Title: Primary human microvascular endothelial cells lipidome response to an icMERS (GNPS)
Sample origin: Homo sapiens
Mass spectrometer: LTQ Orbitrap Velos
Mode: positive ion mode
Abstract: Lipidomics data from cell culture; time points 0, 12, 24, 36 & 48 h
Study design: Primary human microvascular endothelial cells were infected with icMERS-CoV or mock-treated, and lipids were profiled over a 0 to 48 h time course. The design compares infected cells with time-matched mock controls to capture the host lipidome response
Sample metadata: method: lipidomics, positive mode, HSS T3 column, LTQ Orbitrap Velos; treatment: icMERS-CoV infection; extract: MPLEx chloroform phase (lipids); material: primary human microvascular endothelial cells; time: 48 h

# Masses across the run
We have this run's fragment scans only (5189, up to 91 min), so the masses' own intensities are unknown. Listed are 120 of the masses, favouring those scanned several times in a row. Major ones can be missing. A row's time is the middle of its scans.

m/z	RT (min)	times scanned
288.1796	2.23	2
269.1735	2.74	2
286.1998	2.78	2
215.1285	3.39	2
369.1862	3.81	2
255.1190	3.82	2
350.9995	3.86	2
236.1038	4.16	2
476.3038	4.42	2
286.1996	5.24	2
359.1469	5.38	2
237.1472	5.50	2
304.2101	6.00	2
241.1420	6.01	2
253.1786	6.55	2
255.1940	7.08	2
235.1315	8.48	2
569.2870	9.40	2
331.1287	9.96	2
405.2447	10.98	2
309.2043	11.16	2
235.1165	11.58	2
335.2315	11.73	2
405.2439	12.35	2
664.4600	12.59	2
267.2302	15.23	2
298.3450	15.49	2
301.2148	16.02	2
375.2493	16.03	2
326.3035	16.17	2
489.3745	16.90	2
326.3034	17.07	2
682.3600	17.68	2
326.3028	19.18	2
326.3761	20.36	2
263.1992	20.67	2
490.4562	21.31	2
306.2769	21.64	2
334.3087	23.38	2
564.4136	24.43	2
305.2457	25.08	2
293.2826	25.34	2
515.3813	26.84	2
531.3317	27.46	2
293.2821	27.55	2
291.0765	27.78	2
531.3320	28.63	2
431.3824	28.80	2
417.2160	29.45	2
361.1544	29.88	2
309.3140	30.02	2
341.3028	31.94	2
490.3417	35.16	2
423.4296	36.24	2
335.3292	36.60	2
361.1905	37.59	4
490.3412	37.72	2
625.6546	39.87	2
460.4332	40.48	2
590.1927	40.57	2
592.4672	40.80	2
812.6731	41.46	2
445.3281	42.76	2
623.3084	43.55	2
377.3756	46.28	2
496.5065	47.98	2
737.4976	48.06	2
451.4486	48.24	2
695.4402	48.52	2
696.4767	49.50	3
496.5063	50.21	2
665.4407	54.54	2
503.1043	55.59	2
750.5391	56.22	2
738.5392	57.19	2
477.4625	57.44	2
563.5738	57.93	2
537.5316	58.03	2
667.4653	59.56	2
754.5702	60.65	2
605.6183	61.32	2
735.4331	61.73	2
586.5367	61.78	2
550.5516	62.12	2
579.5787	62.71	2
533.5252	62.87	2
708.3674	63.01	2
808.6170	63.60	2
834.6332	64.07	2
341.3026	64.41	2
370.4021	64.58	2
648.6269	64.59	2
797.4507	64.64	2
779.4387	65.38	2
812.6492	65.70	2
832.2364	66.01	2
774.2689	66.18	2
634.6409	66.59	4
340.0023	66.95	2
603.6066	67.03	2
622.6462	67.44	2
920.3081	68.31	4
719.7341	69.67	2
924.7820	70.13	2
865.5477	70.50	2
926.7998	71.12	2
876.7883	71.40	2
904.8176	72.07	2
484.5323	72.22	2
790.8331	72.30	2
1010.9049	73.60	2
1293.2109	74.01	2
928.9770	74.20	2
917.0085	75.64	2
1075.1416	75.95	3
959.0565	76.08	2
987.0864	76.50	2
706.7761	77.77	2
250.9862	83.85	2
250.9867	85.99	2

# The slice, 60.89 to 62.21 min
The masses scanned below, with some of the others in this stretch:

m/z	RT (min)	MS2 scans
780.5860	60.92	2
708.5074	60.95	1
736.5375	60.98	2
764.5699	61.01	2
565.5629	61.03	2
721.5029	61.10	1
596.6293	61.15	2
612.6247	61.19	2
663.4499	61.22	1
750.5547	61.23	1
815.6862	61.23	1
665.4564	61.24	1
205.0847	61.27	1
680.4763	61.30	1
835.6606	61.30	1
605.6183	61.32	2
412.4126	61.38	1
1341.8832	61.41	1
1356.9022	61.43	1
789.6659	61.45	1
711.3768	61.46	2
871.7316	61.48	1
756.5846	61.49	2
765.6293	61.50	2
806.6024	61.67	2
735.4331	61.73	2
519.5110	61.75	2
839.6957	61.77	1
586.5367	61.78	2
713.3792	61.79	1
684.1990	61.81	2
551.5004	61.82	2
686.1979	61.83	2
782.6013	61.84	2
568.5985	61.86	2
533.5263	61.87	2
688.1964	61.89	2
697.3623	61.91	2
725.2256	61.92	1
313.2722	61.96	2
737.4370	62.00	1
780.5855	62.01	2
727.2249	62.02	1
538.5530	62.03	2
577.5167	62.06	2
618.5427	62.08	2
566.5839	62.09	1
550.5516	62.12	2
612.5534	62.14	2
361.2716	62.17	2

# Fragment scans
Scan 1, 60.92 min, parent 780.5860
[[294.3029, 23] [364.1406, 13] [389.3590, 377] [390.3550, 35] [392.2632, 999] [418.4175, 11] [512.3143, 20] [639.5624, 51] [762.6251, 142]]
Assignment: Tentative composition C45H83NO7P+.

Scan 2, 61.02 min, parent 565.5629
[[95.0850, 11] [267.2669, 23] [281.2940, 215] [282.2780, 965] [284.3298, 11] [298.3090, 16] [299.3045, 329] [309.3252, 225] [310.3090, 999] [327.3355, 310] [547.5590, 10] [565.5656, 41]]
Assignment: [M+H]+ of C36H72N2O2; probably N-[2-(hexadecanoylamino)ethyl]octadecanamide, CCCCCCCCCCCCCCCCCC(=O)NCCNC(=O)CCCCCCCCCCCCCCC or a near isomer. Estimated probability 0.73.
Peak formulas, by exact mass:
  281.2940 = C18H37N2+
  282.2780 = C18H36NO+
  299.3045 = C18H39N2O+
  309.3252 = C20H41N2+
  310.3090 = C20H40NO+
  327.3355 = C20H43N2O+
  565.5656 = C36H73N2O2+ (precursor)

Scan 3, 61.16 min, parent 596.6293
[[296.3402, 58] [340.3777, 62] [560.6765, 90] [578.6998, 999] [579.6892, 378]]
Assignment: Tentative composition C39H82NO2+. A better scan would help confirm this.

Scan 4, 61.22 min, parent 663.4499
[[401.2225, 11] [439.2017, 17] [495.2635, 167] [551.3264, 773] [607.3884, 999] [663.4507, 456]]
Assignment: Likely Tris(2,4-di-tert-butylphenyl)phosphate, CC(C)(C)c1ccc(OP(=O)(Oc2ccc(C(C)(C)C)cc2C(C)(C)C)Oc2ccc(C(C)(C)C)cc2C(C)(C)C)c(C(C)(C)C)c1 (C42H63O4P, [M+H]+). Estimated probability 0.78. Class: Organic phosphoric acids and derivatives.
Peak formulas, by exact mass:
  495.2635 = C30H40O4P+
  551.3264 = C34H48O4P+
  607.3884 = C38H56O4P+ (loss of C4H8)
  663.4507 = C42H64O4P+ (precursor)
Chance of each structure for C42H63O4P [M+H]+:
  Tris(2,4-di-tert-butylphenyl)phosphate, CC(C)(C)c1ccc(OP(=O)(Oc2ccc(C(C)(C)C)cc2C(C)(C)C)Oc2ccc(C(C)(C)C)cc2C(C)(C)C)c(C(C)(C)C)c1, p=78%
  none of these, p=22%

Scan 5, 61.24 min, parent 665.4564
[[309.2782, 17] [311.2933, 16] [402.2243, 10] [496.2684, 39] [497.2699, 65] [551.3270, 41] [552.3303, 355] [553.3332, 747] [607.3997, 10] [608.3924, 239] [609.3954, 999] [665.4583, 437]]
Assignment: Tentative composition C42H64O4P+. What was isolated is the M+2 isotope of that ion.

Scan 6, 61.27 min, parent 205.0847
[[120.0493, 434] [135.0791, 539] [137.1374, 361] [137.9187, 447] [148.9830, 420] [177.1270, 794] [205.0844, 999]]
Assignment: Tentative composition C12H13O3+. A better scan would help confirm this.

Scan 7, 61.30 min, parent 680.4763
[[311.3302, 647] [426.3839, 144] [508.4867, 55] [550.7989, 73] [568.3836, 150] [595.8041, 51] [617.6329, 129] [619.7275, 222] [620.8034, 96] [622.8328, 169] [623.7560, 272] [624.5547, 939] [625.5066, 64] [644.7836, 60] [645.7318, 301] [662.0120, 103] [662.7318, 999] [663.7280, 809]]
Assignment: Tentative composition C42H67NO4P+. Another ion of the same compound would help confirm this. Some main peaks are unassigned, so the spectrum may be mixed.

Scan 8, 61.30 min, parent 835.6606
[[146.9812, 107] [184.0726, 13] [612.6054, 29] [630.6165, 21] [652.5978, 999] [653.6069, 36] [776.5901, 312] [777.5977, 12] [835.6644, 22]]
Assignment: [M+Na]+ of SM 42:2;O2, C47H93N2O6P. Estimated probability 0.94.
Peak formulas, by exact mass:
  146.9812 = C2H5NaO4P+
  776.5901 = C44H84NNaO6P+ (loss of C3H9N)
  835.6644 = C47H93N2NaO6P+ (precursor)

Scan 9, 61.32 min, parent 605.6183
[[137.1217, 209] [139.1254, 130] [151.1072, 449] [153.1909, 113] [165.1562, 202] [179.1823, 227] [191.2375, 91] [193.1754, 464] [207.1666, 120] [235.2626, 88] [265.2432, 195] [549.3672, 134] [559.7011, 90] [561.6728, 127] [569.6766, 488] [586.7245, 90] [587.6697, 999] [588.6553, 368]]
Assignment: Tentative composition C41H81O2+. A better scan would help confirm this. Some main peaks are unassigned, so the spectrum may be mixed.

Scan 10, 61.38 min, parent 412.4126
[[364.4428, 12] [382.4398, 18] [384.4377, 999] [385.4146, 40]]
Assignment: Tentative composition C26H54NO2+. Some main peaks are unassigned, so the spectrum may be mixed.

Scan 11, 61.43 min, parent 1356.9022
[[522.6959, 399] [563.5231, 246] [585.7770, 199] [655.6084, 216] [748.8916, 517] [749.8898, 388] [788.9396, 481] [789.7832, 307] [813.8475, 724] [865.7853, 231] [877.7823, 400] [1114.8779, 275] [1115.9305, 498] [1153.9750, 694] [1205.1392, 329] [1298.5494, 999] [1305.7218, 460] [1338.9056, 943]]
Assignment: Tentative composition C68H130N3O23+. Another ion of the same compound would help confirm this. Some main peaks are unassigned, so the spectrum may be mixed.

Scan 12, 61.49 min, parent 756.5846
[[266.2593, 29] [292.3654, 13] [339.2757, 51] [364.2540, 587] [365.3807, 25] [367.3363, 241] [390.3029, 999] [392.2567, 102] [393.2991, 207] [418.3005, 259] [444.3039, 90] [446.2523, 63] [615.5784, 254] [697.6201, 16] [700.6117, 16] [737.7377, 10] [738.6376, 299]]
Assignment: Likely the lipid PE O-38:3 (C43H82NO7P, [M+H]+). Estimated probability 0.76.
Peak formulas, by exact mass:
  392.2567 = C26H34NO2+
  393.2991 = C24H41O4+
  615.5784 = C38H80O3P+

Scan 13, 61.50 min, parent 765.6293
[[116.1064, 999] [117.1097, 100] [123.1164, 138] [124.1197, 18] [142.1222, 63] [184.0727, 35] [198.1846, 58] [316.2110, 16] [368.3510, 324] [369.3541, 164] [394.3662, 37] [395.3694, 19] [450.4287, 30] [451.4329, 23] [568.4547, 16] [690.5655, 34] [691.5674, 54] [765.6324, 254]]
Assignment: Fragments with one fitting formula: 142.1222 C8H16NO+, 123.1164 C9H15+, 116.1064 C6H14NO+.

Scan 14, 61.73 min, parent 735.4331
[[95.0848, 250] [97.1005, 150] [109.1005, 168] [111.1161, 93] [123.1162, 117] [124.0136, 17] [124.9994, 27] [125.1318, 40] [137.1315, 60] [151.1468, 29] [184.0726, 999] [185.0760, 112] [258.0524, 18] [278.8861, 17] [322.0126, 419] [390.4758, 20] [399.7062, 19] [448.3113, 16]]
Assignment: Ranked ion formulas (unconfirmed): C46H59N2O6+, score 0.12. Fragments with one fitting formula: 137.1315 C10H17+, 123.1162 C9H15+, 111.1161 C8H15+, 109.1005 C8H13+, 97.1005 C7H13+, 95.0848 C7H11+.

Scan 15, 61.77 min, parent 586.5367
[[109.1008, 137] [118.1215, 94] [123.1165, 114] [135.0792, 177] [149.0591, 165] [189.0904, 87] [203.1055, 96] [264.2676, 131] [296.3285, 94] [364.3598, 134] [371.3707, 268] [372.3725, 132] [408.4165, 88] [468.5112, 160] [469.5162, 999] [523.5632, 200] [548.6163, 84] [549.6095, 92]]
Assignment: Tentative composition C35H72NO5+.

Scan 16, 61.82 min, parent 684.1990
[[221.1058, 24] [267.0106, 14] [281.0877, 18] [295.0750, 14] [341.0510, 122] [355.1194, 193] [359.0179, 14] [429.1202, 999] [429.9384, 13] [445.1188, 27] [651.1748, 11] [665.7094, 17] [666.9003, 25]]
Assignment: Likely siloxane background ion. A better scan would help confirm this. Estimated probability 0.93.

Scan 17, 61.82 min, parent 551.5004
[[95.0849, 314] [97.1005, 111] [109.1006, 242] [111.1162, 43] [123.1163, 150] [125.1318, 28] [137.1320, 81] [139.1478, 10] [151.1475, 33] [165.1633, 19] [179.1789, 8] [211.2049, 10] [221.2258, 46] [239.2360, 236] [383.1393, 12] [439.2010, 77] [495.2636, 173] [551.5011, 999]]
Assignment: The ion is C35H67O4+. Estimated probability 1.00.
Peak formulas, by exact mass:
  95.0849 = C7H11+
  97.1005 = C7H13+
  109.1006 = C8H13+
  111.1162 = C8H15+
  123.1163 = C9H15+
  125.1318 = C9H17+
  137.1320 = C10H17+
  151.1475 = C11H19+
  165.1633 = C12H21+
  221.2258 = C16H29+
  239.2360 = C16H31O+
  551.5011 = C35H67O4+ (precursor)

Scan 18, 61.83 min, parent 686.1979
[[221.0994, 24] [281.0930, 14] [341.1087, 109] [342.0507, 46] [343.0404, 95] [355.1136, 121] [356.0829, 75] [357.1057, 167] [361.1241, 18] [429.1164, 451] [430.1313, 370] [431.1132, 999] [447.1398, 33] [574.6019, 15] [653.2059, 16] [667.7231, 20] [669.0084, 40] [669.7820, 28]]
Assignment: Likely siloxane background ion. A better scan would help confirm this. Estimated probability 0.93.

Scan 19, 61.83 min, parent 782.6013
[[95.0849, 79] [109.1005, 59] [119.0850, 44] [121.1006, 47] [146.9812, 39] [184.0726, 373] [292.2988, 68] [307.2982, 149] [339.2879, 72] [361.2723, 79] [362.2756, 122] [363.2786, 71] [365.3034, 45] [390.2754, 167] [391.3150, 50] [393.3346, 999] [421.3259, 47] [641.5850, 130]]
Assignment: The ion is C45H85NO7P+. Estimated probability 0.99.
Peak formulas, by exact mass:
  95.0849 = C7H11+
  109.1005 = C8H13+
  119.0850 = C9H11+
  121.1006 = C9H13+
  184.0726 = C5H15NO4P+
  292.2988 = C20H38N+
  307.2982 = C21H39O+
  339.2879 = C21H39O3+
  361.2723 = C23H37O3+
  365.3034 = C23H41O3+
  393.3346 = C25H45O3+
  641.5850 = C43H77O3+

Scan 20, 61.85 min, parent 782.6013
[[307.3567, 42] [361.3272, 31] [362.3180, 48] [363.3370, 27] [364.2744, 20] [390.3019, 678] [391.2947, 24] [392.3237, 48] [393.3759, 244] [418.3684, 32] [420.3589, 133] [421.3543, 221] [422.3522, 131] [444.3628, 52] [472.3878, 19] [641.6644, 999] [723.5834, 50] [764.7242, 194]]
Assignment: Tentative composition C45H85NO7P+.

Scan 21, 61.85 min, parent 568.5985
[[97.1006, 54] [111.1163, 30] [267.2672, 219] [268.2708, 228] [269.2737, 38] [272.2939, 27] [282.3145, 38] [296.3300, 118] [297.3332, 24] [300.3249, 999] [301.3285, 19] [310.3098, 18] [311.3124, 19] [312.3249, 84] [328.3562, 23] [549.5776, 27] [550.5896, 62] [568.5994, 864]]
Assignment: Best formula C37H77NO2 as [M+H]+; not identified further.
Peak formulas, by exact mass:
  97.1006 = C7H13+
  267.2672 = C18H35O+
  296.3300 = C20H42N+
  300.3249 = C19H42NO+
  312.3249 = C20H42NO+
  550.5896 = C37H76NO+ (loss of H2O)
  568.5994 = C37H78NO2+ (precursor)

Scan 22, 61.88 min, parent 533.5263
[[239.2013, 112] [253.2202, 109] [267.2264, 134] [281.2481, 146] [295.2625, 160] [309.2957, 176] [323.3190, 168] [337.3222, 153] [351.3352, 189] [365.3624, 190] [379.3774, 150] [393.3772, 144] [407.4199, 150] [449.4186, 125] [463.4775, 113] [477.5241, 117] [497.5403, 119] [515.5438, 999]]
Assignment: Tentative composition C36H69O2+. Some main peaks are unassigned, so the spectrum may be mixed.

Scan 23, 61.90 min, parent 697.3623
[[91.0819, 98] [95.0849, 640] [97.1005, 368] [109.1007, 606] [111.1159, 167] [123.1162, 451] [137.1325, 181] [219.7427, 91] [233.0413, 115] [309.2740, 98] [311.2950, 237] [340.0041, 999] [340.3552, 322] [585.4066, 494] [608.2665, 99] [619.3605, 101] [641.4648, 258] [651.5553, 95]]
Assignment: Ranked ion formulas (unconfirmed): C36H54N2NaO10+, score 0.09. Fragments with one fitting formula: 137.1325 C10H17+, 123.1162 C9H15+, 111.1159 C8H15+, 109.1007 C8H13+, 97.1005 C7H13+, 95.0849 C7H11+.

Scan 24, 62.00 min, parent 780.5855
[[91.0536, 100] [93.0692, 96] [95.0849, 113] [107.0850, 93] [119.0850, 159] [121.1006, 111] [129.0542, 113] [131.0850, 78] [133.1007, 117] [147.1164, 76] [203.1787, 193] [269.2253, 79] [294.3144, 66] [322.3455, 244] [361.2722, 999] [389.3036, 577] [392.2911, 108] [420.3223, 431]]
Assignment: The ion is C45H83NO7P+. Estimated probability 1.00.
Peak formulas, by exact mass:
  91.0536 = C7H7+
  93.0692 = C7H9+
  95.0849 = C7H11+
  107.0850 = C8H11+
  119.0850 = C9H11+
  121.1006 = C9H13+
  129.0542 = C6H9O3+
  131.0850 = C10H11+
  133.1007 = C10H13+
  147.1164 = C11H15+
  203.1787 = C15H23+
  269.2253 = C20H29+
  294.3144 = C20H40N+
  322.3455 = C22H44N+
  361.2722 = C23H37O3+
  389.3036 = C25H41O3+

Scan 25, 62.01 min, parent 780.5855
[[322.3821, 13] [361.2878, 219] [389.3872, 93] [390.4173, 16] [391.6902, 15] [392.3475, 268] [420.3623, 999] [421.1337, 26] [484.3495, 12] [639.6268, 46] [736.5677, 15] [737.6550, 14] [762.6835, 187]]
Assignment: The ion is C45H83NO7P+. A better scan would help confirm this. Estimated probability 0.98.
Peak formulas, by exact mass:
  361.2878 = C27H37+
  420.3623 = C30H46N+

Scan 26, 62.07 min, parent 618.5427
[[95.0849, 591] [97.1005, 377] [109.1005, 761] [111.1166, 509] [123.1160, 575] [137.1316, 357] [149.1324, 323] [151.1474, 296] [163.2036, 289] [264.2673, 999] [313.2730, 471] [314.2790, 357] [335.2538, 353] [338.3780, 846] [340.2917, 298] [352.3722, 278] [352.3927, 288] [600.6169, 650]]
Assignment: Tentative composition C39H72NO4+. Estimated probability 0.83.
Peak formulas, by exact mass:
  95.0849 = C7H11+
  97.1005 = C7H13+
  109.1005 = C8H13+
  111.1166 = C8H15+
  123.1160 = C9H15+
  137.1316 = C10H17+
  149.1324 = C11H17+
  151.1474 = C11H19+
  264.2673 = C18H34N+
  313.2730 = C19H37O3+
  338.3780 = C23H48N+
  352.3927 = C24H50N+

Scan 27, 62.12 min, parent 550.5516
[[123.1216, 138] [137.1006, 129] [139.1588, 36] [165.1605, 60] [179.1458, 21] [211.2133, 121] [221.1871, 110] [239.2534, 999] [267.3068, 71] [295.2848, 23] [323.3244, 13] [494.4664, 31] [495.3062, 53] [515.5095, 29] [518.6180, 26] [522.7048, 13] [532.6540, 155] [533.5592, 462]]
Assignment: Tentative composition C36H72NO2+. A better scan would help confirm this. Some main peaks are unassigned, so the spectrum may be mixed.

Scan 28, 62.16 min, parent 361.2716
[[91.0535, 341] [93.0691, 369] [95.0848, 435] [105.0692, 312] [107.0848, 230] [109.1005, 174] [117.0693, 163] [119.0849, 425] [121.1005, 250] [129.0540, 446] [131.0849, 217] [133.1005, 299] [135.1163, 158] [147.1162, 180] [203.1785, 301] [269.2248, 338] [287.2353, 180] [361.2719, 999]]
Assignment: The ion is C23H37O3+. Estimated probability 1.00.
Peak formulas, by exact mass:
  91.0535 = C7H7+
  93.0691 = C7H9+
  95.0848 = C7H11+
  105.0692 = C8H9+
  107.0848 = C8H11+
  109.1005 = C8H13+
  117.0693 = C9H9+
  119.0849 = C9H11+
  121.1005 = C9H13+
  129.0540 = C6H9O3+
  131.0849 = C10H11+
  133.1005 = C10H13+
  135.1163 = C10H15+
  147.1162 = C11H15+
  203.1785 = C15H23+
  269.2248 = C20H29+ (loss of C3H8O3)
  287.2353 = C20H31O+ (loss of C3H6O2)
  361.2719 = C23H37O3+ (precursor)

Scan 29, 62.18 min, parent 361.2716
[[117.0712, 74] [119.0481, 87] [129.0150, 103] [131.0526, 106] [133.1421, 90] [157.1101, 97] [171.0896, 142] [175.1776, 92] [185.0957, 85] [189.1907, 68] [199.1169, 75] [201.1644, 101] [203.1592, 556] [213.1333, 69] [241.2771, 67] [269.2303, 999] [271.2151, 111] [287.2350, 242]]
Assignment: The ion is C23H37O3+. Some main peaks are unassigned, so the spectrum may be mixed.

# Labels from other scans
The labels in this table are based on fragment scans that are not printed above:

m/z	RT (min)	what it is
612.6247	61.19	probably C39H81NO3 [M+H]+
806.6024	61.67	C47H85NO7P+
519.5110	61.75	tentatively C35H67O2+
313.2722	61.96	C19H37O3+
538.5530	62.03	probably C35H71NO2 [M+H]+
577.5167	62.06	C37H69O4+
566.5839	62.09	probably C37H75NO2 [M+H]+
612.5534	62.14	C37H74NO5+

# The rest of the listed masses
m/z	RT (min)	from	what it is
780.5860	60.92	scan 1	tentatively C45H83NO7P+
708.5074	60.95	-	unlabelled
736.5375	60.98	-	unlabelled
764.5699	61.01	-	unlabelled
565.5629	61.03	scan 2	likely N-[2-(hexadecanoylamino)ethyl]octadecanamide or an isomer, C36H72N2O2 [M+H]+, usually a lab contaminant
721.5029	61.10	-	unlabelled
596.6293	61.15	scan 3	tentatively C39H82NO2+
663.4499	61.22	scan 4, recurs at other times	likely Tris(2,4-di-tert-butylphenyl)phosphate, C42H63O4P [M+H]+, usually a lab contaminant (perhaps background, or a peak's tail)
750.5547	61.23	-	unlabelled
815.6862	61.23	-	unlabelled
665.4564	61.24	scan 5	perhaps an isotope peak of C42H64O4P+
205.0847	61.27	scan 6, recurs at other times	tentatively C12H13O3+ (perhaps background, or a peak's tail)
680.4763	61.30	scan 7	tentatively C42H67NO4P+ (the spectrum may be mixed)
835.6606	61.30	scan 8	SM 42:2;O2, C47H93N2O6P [M+Na]+
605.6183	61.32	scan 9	tentatively C41H81O2+ (the spectrum may be mixed)
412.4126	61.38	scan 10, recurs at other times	tentatively C26H54NO2+ (the spectrum may be mixed) (perhaps background, or a peak's tail)
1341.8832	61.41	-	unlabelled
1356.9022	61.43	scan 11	tentatively C68H130N3O23+ (the spectrum may be mixed)
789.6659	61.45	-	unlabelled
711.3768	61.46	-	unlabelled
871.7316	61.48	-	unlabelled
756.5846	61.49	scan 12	likely PE O-38:3, C43H82NO7P [M+H]+
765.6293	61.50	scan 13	unlabelled
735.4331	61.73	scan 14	unlabelled
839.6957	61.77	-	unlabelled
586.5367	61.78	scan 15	tentatively C35H72NO5+
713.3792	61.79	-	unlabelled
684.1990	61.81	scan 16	probably a siloxane background ion
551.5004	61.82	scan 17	C35H67O4+
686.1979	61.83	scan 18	probably a siloxane background ion
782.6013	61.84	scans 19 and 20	C45H85NO7P+
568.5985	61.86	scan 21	probably C37H77NO2 [M+H]+
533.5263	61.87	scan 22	tentatively C36H69O2+ (the spectrum may be mixed)
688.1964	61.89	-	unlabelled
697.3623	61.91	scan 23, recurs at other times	unlabelled (perhaps background, or a peak's tail)
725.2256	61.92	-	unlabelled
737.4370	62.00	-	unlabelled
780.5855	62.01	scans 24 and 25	C45H83NO7P+
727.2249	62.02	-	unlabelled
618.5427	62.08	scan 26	tentatively C39H72NO4+
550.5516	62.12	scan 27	tentatively C36H72NO2+ (the spectrum may be mixed)
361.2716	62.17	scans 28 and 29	C23H37O3+